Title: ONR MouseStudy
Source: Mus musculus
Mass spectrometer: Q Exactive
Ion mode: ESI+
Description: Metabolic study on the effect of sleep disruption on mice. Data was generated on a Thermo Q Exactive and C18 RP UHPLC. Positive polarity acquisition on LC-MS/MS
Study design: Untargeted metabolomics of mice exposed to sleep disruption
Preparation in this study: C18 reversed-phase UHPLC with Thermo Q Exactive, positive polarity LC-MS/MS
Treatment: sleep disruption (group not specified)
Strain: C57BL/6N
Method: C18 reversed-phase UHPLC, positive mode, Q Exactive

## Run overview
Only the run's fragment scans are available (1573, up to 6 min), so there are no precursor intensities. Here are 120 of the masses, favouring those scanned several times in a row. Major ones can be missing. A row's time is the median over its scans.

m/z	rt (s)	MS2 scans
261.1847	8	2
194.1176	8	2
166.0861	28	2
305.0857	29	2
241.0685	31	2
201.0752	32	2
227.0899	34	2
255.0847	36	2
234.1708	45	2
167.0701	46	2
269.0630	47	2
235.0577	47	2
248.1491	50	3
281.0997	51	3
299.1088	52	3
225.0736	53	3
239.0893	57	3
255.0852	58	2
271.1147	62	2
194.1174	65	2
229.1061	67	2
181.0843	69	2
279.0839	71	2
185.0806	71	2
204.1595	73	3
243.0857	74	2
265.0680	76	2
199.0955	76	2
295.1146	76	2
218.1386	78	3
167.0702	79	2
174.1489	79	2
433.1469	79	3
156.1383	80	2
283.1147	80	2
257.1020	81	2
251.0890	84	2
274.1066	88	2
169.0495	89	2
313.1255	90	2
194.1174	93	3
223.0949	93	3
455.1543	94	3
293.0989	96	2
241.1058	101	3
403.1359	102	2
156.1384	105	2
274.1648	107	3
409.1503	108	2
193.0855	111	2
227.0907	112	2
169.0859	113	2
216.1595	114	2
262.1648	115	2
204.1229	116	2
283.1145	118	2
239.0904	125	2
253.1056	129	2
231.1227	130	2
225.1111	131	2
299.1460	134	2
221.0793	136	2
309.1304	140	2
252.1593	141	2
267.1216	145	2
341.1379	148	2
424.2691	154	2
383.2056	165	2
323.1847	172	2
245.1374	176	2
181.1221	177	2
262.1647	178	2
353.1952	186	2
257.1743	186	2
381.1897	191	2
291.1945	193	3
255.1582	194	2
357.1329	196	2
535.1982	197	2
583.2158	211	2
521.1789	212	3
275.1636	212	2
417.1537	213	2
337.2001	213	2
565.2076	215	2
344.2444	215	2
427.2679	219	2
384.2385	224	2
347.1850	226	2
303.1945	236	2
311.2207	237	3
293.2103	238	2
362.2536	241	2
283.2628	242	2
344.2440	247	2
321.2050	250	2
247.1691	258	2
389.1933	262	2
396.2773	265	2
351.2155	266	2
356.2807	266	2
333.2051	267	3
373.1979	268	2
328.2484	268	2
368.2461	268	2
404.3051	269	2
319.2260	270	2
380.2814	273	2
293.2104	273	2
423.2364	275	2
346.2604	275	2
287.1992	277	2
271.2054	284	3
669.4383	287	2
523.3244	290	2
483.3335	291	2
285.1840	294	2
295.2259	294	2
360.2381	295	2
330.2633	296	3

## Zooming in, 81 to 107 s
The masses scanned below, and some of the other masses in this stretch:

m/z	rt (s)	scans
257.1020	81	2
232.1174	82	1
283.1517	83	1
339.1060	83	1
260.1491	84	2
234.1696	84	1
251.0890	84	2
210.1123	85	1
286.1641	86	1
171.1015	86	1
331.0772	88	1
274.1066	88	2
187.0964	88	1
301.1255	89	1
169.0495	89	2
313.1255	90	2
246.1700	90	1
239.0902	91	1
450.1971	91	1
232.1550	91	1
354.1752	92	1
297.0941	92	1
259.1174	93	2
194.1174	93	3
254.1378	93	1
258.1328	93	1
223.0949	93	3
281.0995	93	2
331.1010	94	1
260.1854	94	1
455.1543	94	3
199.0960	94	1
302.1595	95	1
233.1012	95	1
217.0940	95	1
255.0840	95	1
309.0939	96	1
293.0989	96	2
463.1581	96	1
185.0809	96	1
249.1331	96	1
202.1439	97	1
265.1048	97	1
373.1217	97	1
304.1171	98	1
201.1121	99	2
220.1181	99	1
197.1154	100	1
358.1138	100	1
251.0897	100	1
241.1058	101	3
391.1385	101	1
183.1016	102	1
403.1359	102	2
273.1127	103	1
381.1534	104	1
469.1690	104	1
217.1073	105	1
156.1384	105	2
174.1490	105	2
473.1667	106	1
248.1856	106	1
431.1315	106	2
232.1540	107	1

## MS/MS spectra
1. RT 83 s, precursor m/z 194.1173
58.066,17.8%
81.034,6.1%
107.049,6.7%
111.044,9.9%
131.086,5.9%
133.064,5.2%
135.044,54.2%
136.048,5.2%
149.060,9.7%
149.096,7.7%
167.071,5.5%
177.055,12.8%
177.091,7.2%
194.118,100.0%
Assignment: Ion C11H16NO2+, likely [M+H]+ of C11H15NO2; structure open.
Annotated peaks: 58.066 = C3H8N+; 81.034 = C5H5O+; 107.049 = C7H7O+; 111.044 = C6H7O2+; 131.086 = C10H11+; 133.064 = C9H9O+; 135.044 = C8H7O2+; 149.060 = C9H9O2+; 149.096 = C10H13O+; 177.091 = C11H13O2+; 194.118 = C11H16NO2+ precursor

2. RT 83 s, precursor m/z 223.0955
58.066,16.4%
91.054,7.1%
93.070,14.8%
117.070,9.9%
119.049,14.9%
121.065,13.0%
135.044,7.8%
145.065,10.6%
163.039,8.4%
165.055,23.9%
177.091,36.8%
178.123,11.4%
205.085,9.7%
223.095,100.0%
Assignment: Ion C12H15O4+, likely [M+H]+ of C12H14O4; structure open.
Annotated peaks: 91.054 = C7H7+; 93.070 = C7H9+; 117.070 = C9H9+; 119.049 = C8H7O+; 121.065 = C8H9O+; 135.044 = C8H7O2+; 145.065 = C10H9O+; 163.039 = C9H7O3+; 165.055 = C9H9O3+; 177.091 = C11H13O2+; 205.085 = C12H13O3+; 223.095 = C12H15O4+ precursor

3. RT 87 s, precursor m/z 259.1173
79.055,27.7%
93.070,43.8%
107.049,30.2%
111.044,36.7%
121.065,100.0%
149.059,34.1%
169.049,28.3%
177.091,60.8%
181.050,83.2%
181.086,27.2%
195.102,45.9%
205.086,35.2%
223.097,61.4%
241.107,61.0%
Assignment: Ion C12H19O6+, likely [M+H]+ of C12H18O6; structure open.
Annotated peaks: 79.055 = C6H7+; 93.070 = C7H9+; 107.049 = C7H7O+; 111.044 = C6H7O2+; 121.065 = C8H9O+; 149.059 = C9H9O2+; 169.049 = C8H9O4+; 177.091 = C11H13O2+; 181.050 = C9H9O4+; 181.086 = C10H13O3+; 195.102 = C11H15O3+; 205.086 = C12H13O3+; 223.097 = C12H15O4+; 241.107 = C12H17O5+

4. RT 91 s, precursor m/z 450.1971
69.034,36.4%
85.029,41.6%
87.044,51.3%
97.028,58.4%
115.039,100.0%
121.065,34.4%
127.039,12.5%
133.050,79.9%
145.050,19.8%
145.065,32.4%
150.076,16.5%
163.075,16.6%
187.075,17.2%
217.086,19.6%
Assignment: osmanthuside H, OCC1(O)COC(OCC2OC(OCCc3ccc(O)cc3)C(O)C(O)C2O)C1O or a close isomer (C19H28O11, [M+NH4]+).
Annotated peaks: 69.034 = C4H5O+; 85.029 = C4H5O2+; 87.044 = C4H7O2+; 97.028 = C5H5O2+; 115.039 = C5H7O3+; 121.065 = C8H9O+; 127.039 = C6H7O3+; 133.050 = C5H9O4+; 145.050 = C6H9O4+; 145.065 = C10H9O+; 150.076 = C5H12NO4+; 163.075 = C10H11O2+; 187.075 = C12H11O2+; 217.086 = C13H13O3+

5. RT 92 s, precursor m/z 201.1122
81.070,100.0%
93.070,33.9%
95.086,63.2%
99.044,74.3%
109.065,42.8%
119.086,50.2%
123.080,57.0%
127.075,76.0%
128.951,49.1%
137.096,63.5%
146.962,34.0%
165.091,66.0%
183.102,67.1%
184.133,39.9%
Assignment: Ion formula C10H17O4+; adduct and structure open.
Annotated peaks: 81.070 = C6H9+; 93.070 = C7H9+; 95.086 = C7H11+; 99.044 = C5H7O2+; 109.065 = C7H9O+; 119.086 = C9H11+; 123.080 = C8H11O+; 127.075 = C7H11O2+; 137.096 = C9H13O+; 165.091 = C10H13O2+; 183.102 = C10H15O3+

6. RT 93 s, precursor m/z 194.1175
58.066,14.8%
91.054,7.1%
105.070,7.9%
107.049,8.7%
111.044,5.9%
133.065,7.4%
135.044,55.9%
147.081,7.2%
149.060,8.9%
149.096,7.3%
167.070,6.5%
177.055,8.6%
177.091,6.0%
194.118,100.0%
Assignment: Ion C11H16NO2+, likely [M+H]+ of C11H15NO2; structure open.
Annotated peaks: 58.066 = C3H8N+; 91.054 = C7H7+; 105.070 = C8H9+; 107.049 = C7H7O+; 111.044 = C6H7O2+; 133.065 = C9H9O+; 135.044 = C8H7O2+; 147.081 = C10H11O+; 149.060 = C9H9O2+; 149.096 = C10H13O+; 177.091 = C11H13O2+; 194.118 = C11H16NO2+ precursor

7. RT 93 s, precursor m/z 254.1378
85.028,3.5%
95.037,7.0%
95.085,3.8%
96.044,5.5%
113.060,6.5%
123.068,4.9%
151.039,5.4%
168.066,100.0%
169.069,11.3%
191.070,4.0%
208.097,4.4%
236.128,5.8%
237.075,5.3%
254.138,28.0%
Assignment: Ion formula C13H20NO4+; adduct and structure open.
Annotated peaks: 96.044 = C5H6NO+; 113.060 = C6H9O2+; 151.039 = C8H7O3+; 168.066 = C8H10NO3+; 191.070 = C11H11O3+; 208.097 = C11H14NO3+; 236.128 = C13H18NO3+; 254.138 = C13H20NO4+ precursor

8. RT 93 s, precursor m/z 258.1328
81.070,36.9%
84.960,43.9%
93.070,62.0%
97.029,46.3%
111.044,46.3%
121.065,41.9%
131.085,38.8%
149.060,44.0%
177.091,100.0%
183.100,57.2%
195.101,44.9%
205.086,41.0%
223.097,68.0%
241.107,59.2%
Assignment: Ion formula C12H20NO5+; adduct and structure open.
Annotated peaks: 81.070 = C6H9+; 93.070 = C7H9+; 97.029 = C5H5O2+; 111.044 = C6H7O2+; 121.065 = C8H9O+; 131.085 = C10H11+; 149.060 = C9H9O2+; 177.091 = C11H13O2+; 195.101 = C11H15O3+; 205.086 = C12H13O3+; 223.097 = C12H15O4+; 241.107 = C12H17O5+

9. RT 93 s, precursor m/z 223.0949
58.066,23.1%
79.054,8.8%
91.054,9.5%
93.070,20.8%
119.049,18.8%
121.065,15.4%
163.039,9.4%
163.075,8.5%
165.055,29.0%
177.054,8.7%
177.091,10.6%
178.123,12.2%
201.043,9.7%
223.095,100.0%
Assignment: Comes out with scan 3, and together they fit one molecule, C12H18O6, as [M+H]+ there and [M+H-2H2O]+ here. Without that clue: Ion formula probably C10H16NaO4+. This scan alone may not settle the call.

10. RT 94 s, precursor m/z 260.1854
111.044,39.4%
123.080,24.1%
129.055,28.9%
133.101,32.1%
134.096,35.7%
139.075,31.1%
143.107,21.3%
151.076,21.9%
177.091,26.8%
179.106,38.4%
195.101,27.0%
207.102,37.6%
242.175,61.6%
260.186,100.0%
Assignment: Ion formula probably C13H26NO4+.
Annotated peaks: 111.044 = C6H7O2+; 123.080 = C8H11O+; 129.055 = C6H9O3+; 134.096 = C9H12N+; 139.075 = C8H11O2+; 143.107 = C8H15O2+; 179.106 = C11H15O2+; 242.175 = C13H24NO3+; 260.186 = C13H26NO4+ precursor

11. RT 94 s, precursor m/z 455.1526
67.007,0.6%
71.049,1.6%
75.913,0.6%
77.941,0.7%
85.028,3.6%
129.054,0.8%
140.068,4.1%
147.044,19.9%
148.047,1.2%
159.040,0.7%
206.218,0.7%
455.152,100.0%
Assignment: Comes out with scan 4, and the two masses fit one molecule, C19H28O11, as [M+NH4]+ there and [M+Na]+ here. Going by this scan only: Ion C21H27O11+, likely [M+H-H2O]+ of C21H28O12; structure open. This scan alone may not settle the call.
Annotated peaks: 71.049 = C4H7O+; 85.028 = C4H5O2+; 147.044 = C9H7O2+; 455.152 = C21H27O11+ precursor

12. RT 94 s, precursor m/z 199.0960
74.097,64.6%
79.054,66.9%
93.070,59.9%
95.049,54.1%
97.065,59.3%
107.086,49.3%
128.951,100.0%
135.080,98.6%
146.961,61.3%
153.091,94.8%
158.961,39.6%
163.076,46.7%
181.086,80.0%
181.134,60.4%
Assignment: Ion formula C10H15O4+; adduct and structure open.
Annotated peaks: 79.054 = C6H7+; 93.070 = C7H9+; 95.049 = C6H7O+; 97.065 = C6H9O+; 107.086 = C8H11+; 135.080 = C9H11O+; 153.091 = C9H13O2+; 163.076 = C10H11O2+; 181.086 = C10H13O3+

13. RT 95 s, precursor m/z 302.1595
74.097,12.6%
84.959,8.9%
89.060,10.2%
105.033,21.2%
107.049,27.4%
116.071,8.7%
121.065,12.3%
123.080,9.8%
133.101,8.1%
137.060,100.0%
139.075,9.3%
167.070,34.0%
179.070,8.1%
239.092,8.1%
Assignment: Ion formula C14H24NO6+; adduct and structure open.
Annotated peaks: 74.097 = C4H12N+; 89.060 = C4H9O2+; 105.033 = C7H5O+; 107.049 = C7H7O+; 116.071 = C5H10NO2+; 121.065 = C8H9O+; 123.080 = C8H11O+; 137.060 = C8H9O2+; 139.075 = C8H11O2+; 167.070 = C9H11O3+; 239.092 = C12H15O5+

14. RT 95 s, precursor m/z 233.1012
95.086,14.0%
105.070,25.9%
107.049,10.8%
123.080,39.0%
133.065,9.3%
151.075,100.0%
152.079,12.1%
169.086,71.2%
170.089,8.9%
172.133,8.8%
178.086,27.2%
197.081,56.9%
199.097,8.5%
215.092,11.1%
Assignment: Ion C10H17O6+, likely [M+H]+ of C10H16O6; structure open.
Annotated peaks: 95.086 = C7H11+; 105.070 = C8H9+; 107.049 = C7H7O+; 123.080 = C8H11O+; 133.065 = C9H9O+; 151.075 = C9H11O2+; 169.086 = C9H13O3+; 197.081 = C10H13O4+; 215.092 = C10H15O5+

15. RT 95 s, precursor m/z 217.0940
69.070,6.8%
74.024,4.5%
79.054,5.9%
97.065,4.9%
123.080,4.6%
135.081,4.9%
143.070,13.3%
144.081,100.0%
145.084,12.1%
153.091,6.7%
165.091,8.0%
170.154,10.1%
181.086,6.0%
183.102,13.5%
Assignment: Fragments with one fitting formula: 144.081 C10H10N+, 79.054 C6H7+, 69.070 C5H9+. No formula scored well. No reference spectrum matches.

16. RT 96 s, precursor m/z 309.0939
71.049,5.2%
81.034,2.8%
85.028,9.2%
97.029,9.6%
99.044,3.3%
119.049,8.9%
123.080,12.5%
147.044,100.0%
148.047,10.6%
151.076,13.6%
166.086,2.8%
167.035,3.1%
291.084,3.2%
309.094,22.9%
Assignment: Ion formula C15H17O7+; adduct and structure open.
Annotated peaks: 71.049 = C4H7O+; 85.028 = C4H5O2+; 97.029 = C5H5O2+; 119.049 = C8H7O+; 123.080 = C8H11O+; 147.044 = C9H7O2+; 151.076 = C9H11O2+; 309.094 = C15H17O7+ precursor

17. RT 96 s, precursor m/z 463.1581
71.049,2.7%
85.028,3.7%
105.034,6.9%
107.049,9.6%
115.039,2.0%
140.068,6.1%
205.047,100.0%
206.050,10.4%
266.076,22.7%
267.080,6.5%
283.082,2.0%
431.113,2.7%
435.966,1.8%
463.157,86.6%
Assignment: [M+Na]+ of C21H28O10; best candidate, uncertain: COc1cc(C(O)C(CO)Oc2c(OC)cc(C(O)C(O)CO)cc2OC)ccc1O.
Candidates for C21H28O10 [M+Na]+, with the chance of each: COc1cc(C(O)C(CO)Oc2c(OC)cc(C(O)C(O)CO)cc2OC)ccc1O, p=0.57; none of these, p=0.43
Annotated peaks: 105.034 = C7H5O+; 107.049 = C7H7O+; 205.047 = C9H10NaO4+; 463.157 = C21H28NaO10+ precursor

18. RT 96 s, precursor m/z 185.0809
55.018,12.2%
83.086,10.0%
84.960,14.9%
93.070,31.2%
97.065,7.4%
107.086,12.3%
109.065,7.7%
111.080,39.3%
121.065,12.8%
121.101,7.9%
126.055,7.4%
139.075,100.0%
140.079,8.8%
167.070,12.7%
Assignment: Ion C9H13O4+, likely [M+H]+ of C9H12O4; structure open.
Annotated peaks: 55.018 = C3H3O+; 83.086 = C6H11+; 93.070 = C7H9+; 97.065 = C6H9O+; 107.086 = C8H11+; 109.065 = C7H9O+; 111.080 = C7H11O+; 121.065 = C8H9O+; 139.075 = C8H11O2+; 167.070 = C9H11O3+

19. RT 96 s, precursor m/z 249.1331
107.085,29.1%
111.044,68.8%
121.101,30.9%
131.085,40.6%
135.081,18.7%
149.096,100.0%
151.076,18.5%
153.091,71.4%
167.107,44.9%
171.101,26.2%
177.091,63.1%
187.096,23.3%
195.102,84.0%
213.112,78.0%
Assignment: Ion C11H21O6+, likely [M+H]+ of C11H20O6; structure open.
Candidates for C11H20O6 [M+H]+, with the chance of each: O=C(O)CC(O)CCCCCC(O)CC(=O)O (in silico), p=0.08; O=C(O)CCCCC(O)CCC(O)CC(=O)O (in silico), p=0.06; none of these, p=0.86
Annotated peaks: 107.085 = C8H11+; 111.044 = C6H7O2+; 131.085 = C10H11+; 135.081 = C9H11O+; 149.096 = C10H13O+; 151.076 = C9H11O2+; 153.091 = C9H13O2+; 167.107 = C10H15O2+; 171.101 = C9H15O3+; 177.091 = C11H13O2+; 187.096 = C9H15O4+; 195.102 = C11H15O3+; 213.112 = C11H17O4+

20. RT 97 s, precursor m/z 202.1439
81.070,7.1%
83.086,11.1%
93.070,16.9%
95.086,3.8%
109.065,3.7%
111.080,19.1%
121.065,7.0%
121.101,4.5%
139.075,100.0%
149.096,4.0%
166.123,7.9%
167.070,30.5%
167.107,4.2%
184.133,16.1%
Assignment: Ion C10H20NO3+, likely [M+NH4]+ of C10H16O3; structure open.
Annotated peaks: 81.070 = C6H9+; 83.086 = C6H11+; 93.070 = C7H9+; 111.080 = C7H11O+; 121.065 = C8H9O+; 139.075 = C8H11O2+; 166.123 = C10H16NO+; 167.107 = C10H15O2+; 184.133 = C10H18NO2+

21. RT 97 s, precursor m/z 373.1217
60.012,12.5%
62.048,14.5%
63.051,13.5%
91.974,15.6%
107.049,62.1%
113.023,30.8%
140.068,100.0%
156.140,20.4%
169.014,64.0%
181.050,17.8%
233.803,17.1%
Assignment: Fragments with one fitting formula: 156.140 C9H18NO+, 113.023 C5H5O3+. No formula scored well. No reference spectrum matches.

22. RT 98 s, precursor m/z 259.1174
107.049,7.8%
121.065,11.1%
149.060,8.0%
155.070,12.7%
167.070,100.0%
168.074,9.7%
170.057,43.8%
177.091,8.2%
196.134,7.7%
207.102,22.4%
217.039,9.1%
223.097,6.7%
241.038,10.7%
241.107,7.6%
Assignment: Ion C12H19O6+, likely [M+H]+ of C12H18O6; structure open.
Annotated peaks: 107.049 = C7H7O+; 121.065 = C8H9O+; 149.060 = C9H9O2+; 155.070 = C8H11O3+; 167.070 = C9H11O3+; 177.091 = C11H13O2+; 223.097 = C12H15O4+; 241.107 = C12H17O5+

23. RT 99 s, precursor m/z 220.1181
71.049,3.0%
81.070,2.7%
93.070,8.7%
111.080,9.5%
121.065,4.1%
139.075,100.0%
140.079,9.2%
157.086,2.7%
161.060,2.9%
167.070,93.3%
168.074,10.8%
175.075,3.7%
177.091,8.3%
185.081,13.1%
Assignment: Ion C9H18NO5+, likely [M+NH4]+ of C9H14O5; structure open.
Candidates for C9H14O5 [M+NH4]+, with the chance of each: 4-oxononanedioic acid, O=C(O)CCCCC(=O)CCC(=O)O, p=0.05; 5-oxononanedioic acid, O=C(O)CCCC(=O)CCCC(=O)O, p=0.05; none of these, p=0.90
Annotated peaks: 93.070 = C7H9+; 111.080 = C7H11O+; 121.065 = C8H9O+; 139.075 = C8H11O2+; 167.070 = C9H11O3+; 185.081 = C9H13O4+

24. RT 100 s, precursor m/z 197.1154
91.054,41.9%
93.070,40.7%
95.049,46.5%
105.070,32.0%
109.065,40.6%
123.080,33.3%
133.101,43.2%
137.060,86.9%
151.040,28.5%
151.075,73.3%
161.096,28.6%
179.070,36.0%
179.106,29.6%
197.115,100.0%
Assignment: Mass differences fit H2O to 179.106. Fragments with one fitting formula: 93.070 C7H9+. No formula scored well. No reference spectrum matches.

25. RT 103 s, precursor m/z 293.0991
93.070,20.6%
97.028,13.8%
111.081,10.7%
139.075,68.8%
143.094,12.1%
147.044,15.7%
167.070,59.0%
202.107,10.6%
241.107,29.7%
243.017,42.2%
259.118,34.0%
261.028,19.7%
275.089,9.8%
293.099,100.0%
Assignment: Comes out with scan 19, and together they fit one molecule, C11H20O6, as [M+H]+ there and [M+2Na-H]+ here. From this scan alone: Ion formula probably C13H18NaO6+. This scan alone may not settle the call.
Annotated peaks: 93.070 = C7H9+; 97.028 = C5H5O2+; 111.081 = C7H11O+; 139.075 = C8H11O2+; 147.044 = C9H7O2+; 167.070 = C9H11O3+; 241.107 = C12H17O5+; 275.089 = C13H16NaO5+; 293.099 = C13H18NaO6+ precursor

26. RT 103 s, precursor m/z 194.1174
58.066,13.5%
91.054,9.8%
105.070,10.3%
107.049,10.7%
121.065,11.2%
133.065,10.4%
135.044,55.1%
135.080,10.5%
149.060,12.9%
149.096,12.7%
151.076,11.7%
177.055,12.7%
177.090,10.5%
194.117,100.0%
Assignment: Ion C11H16NO2+, likely [M+H]+ of C11H15NO2; structure open.
Candidates for C11H15NO2 [M+H]+, with the chance of each: 3,4-Methylenedioxy-N-methylamphetamine (MDMA), CNC(C)Cc1ccc2c(c1)OCO2, p=0.16; 1,3-Benzodioxolylbutanamine, CCC(N)Cc1ccc2c(c1)OCO2, p=0.09; none of these, p=0.75
Annotated peaks: 58.066 = C3H8N+; 91.054 = C7H7+; 105.070 = C8H9+; 107.049 = C7H7O+; 121.065 = C8H9O+; 133.065 = C9H9O+; 135.044 = C8H7O2+; 135.080 = C9H11O+; 149.060 = C9H9O2+; 149.096 = C10H13O+; 151.076 = C9H11O2+; 177.090 = C11H13O2+; 194.117 = C11H16NO2+ precursor

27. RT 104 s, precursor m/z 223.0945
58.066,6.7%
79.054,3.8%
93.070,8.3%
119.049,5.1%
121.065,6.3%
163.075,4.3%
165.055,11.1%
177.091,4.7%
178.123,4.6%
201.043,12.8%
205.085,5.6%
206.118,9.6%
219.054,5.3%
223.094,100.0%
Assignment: This mass peaks at the same time as that of scan 3, and the two masses fit one molecule, C12H18O6, as [M+H]+ there and [M+H-2H2O]+ here. Without that clue: Mass differences fit H2O to 205.085. Fragments with one fitting formula: 93.070 C7H9+, 79.054 C6H7+, 58.066 C3H8N+. No formula scored well. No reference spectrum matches.

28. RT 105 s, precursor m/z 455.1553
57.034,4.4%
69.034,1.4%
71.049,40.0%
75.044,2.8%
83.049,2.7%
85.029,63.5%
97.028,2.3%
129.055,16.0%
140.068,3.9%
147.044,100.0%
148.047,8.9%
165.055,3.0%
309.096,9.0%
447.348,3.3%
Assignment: This mass peaks at the same time as that of scan 4, and the two masses fit one molecule, C19H28O11, as [M+NH4]+ there and [M+Na]+ here. Without that clue: Ion formula C21H27O11+; adduct and structure open.
Annotated peaks: 57.034 = C3H5O+; 71.049 = C4H7O+; 85.029 = C4H5O2+; 129.055 = C6H9O3+; 147.044 = C9H7O2+; 309.096 = C15H17O7+

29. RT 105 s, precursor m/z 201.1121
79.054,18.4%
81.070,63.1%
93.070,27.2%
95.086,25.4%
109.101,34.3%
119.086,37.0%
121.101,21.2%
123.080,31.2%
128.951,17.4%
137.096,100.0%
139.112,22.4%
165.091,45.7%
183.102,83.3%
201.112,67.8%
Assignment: Ion formula C10H17O4+; adduct and structure open.
Annotated peaks: 79.054 = C6H7+; 81.070 = C6H9+; 93.070 = C7H9+; 95.086 = C7H11+; 109.101 = C8H13+; 119.086 = C9H11+; 123.080 = C8H11O+; 137.096 = C9H13O+; 139.112 = C9H15O+; 165.091 = C10H13O2+; 183.102 = C10H15O3+; 201.112 = C10H17O4+ precursor

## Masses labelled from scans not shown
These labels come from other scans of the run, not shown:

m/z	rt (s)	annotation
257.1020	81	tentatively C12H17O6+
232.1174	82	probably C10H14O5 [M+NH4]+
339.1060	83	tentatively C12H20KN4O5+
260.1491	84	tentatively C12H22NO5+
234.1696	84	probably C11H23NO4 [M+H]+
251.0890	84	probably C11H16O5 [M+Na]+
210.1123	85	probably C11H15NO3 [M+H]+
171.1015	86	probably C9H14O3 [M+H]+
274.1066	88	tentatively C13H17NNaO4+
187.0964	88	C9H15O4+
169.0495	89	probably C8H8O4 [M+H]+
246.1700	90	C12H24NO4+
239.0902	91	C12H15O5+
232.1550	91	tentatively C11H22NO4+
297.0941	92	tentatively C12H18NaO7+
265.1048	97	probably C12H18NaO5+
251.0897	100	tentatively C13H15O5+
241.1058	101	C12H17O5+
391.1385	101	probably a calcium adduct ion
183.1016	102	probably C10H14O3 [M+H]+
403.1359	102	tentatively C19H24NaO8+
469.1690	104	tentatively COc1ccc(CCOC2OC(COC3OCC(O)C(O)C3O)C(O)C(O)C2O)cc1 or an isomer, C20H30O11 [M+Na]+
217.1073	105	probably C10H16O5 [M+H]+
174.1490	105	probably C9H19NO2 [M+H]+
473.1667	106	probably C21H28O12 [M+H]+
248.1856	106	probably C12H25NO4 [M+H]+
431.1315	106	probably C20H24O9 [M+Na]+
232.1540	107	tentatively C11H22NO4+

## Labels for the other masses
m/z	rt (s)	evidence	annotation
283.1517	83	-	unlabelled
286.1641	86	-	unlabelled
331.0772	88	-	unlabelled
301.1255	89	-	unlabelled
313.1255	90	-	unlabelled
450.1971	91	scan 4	osmanthuside H or an isomer, C19H28O11 [M+NH4]+
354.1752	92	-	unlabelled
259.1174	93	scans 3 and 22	probably C12H18O6 [M+H]+
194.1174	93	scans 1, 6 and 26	probably C11H15NO2 [M+H]+
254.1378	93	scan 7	C13H20NO4+
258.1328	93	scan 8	C12H20NO5+
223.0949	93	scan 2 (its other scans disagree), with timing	probably [M+H-2H2O]+ of the molecule that gives 259.1174 (C12H18O6)
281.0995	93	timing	probably [M+Na]+ of the molecule that gives 259.1174 (C12H18O6)
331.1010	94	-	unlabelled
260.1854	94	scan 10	tentatively C13H26NO4+
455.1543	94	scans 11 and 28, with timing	probably C21H28O12 [M+H-H2O]+, though it may just be [M+Na]+ of the molecule that gives 450.1971 (osmanthuside H or an isomer)
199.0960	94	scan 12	C10H15O4+
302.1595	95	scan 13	C14H24NO6+
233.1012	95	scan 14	probably C10H16O6 [M+H]+
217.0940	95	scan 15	unlabelled
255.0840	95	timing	probably [M+Na]+ of the molecule that gives 233.1012 (C10H16O6)
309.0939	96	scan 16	C15H17O7+
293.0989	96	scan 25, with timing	tentatively C13H18NaO6+, though it may just be [M+2Na-H]+ of the molecule that gives 249.1331 (C11H20O6)
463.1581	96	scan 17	tentatively COc1cc(C(O)C(CO)Oc2c(OC)cc(C(O)C(O)CO)cc2OC)ccc1O, C21H28O10 [M+Na]+
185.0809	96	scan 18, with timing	probably [M+H-H2O]+ of the molecule that gives 220.1181 (C9H14O5)
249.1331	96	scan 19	probably C11H20O6 [M+H]+
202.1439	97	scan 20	probably C10H16O3 [M+NH4]+
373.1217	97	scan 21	unlabelled
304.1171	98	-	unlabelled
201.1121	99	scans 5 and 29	C10H17O4+
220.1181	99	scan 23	probably C9H14O5 [M+NH4]+
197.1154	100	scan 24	unlabelled
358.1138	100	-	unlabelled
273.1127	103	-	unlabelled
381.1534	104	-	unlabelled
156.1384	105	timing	probably [M+H-H2O]+ of the molecule that gives 174.1490 (C9H19NO2)

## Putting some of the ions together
- At 93 s, 3 masses probably come from one molecule, C12H18O6: 259.1174 [M+H]+, 281.0995 [M+Na]+ and 223.0949 [M+H-2H2O]+.
- At 95 s, 2 masses probably come from one molecule, C10H16O6: 233.1012 [M+H]+ and 255.0840 [M+Na]+.
- At 99 s, 2 masses probably come from one molecule, C9H14O5: 220.1181 [M+NH4]+ and 185.0809 [M+H-H2O]+.
- At 105 s, 2 masses probably come from one molecule, C9H19NO2: 174.1490 [M+H]+ and 156.1384 [M+H-H2O]+.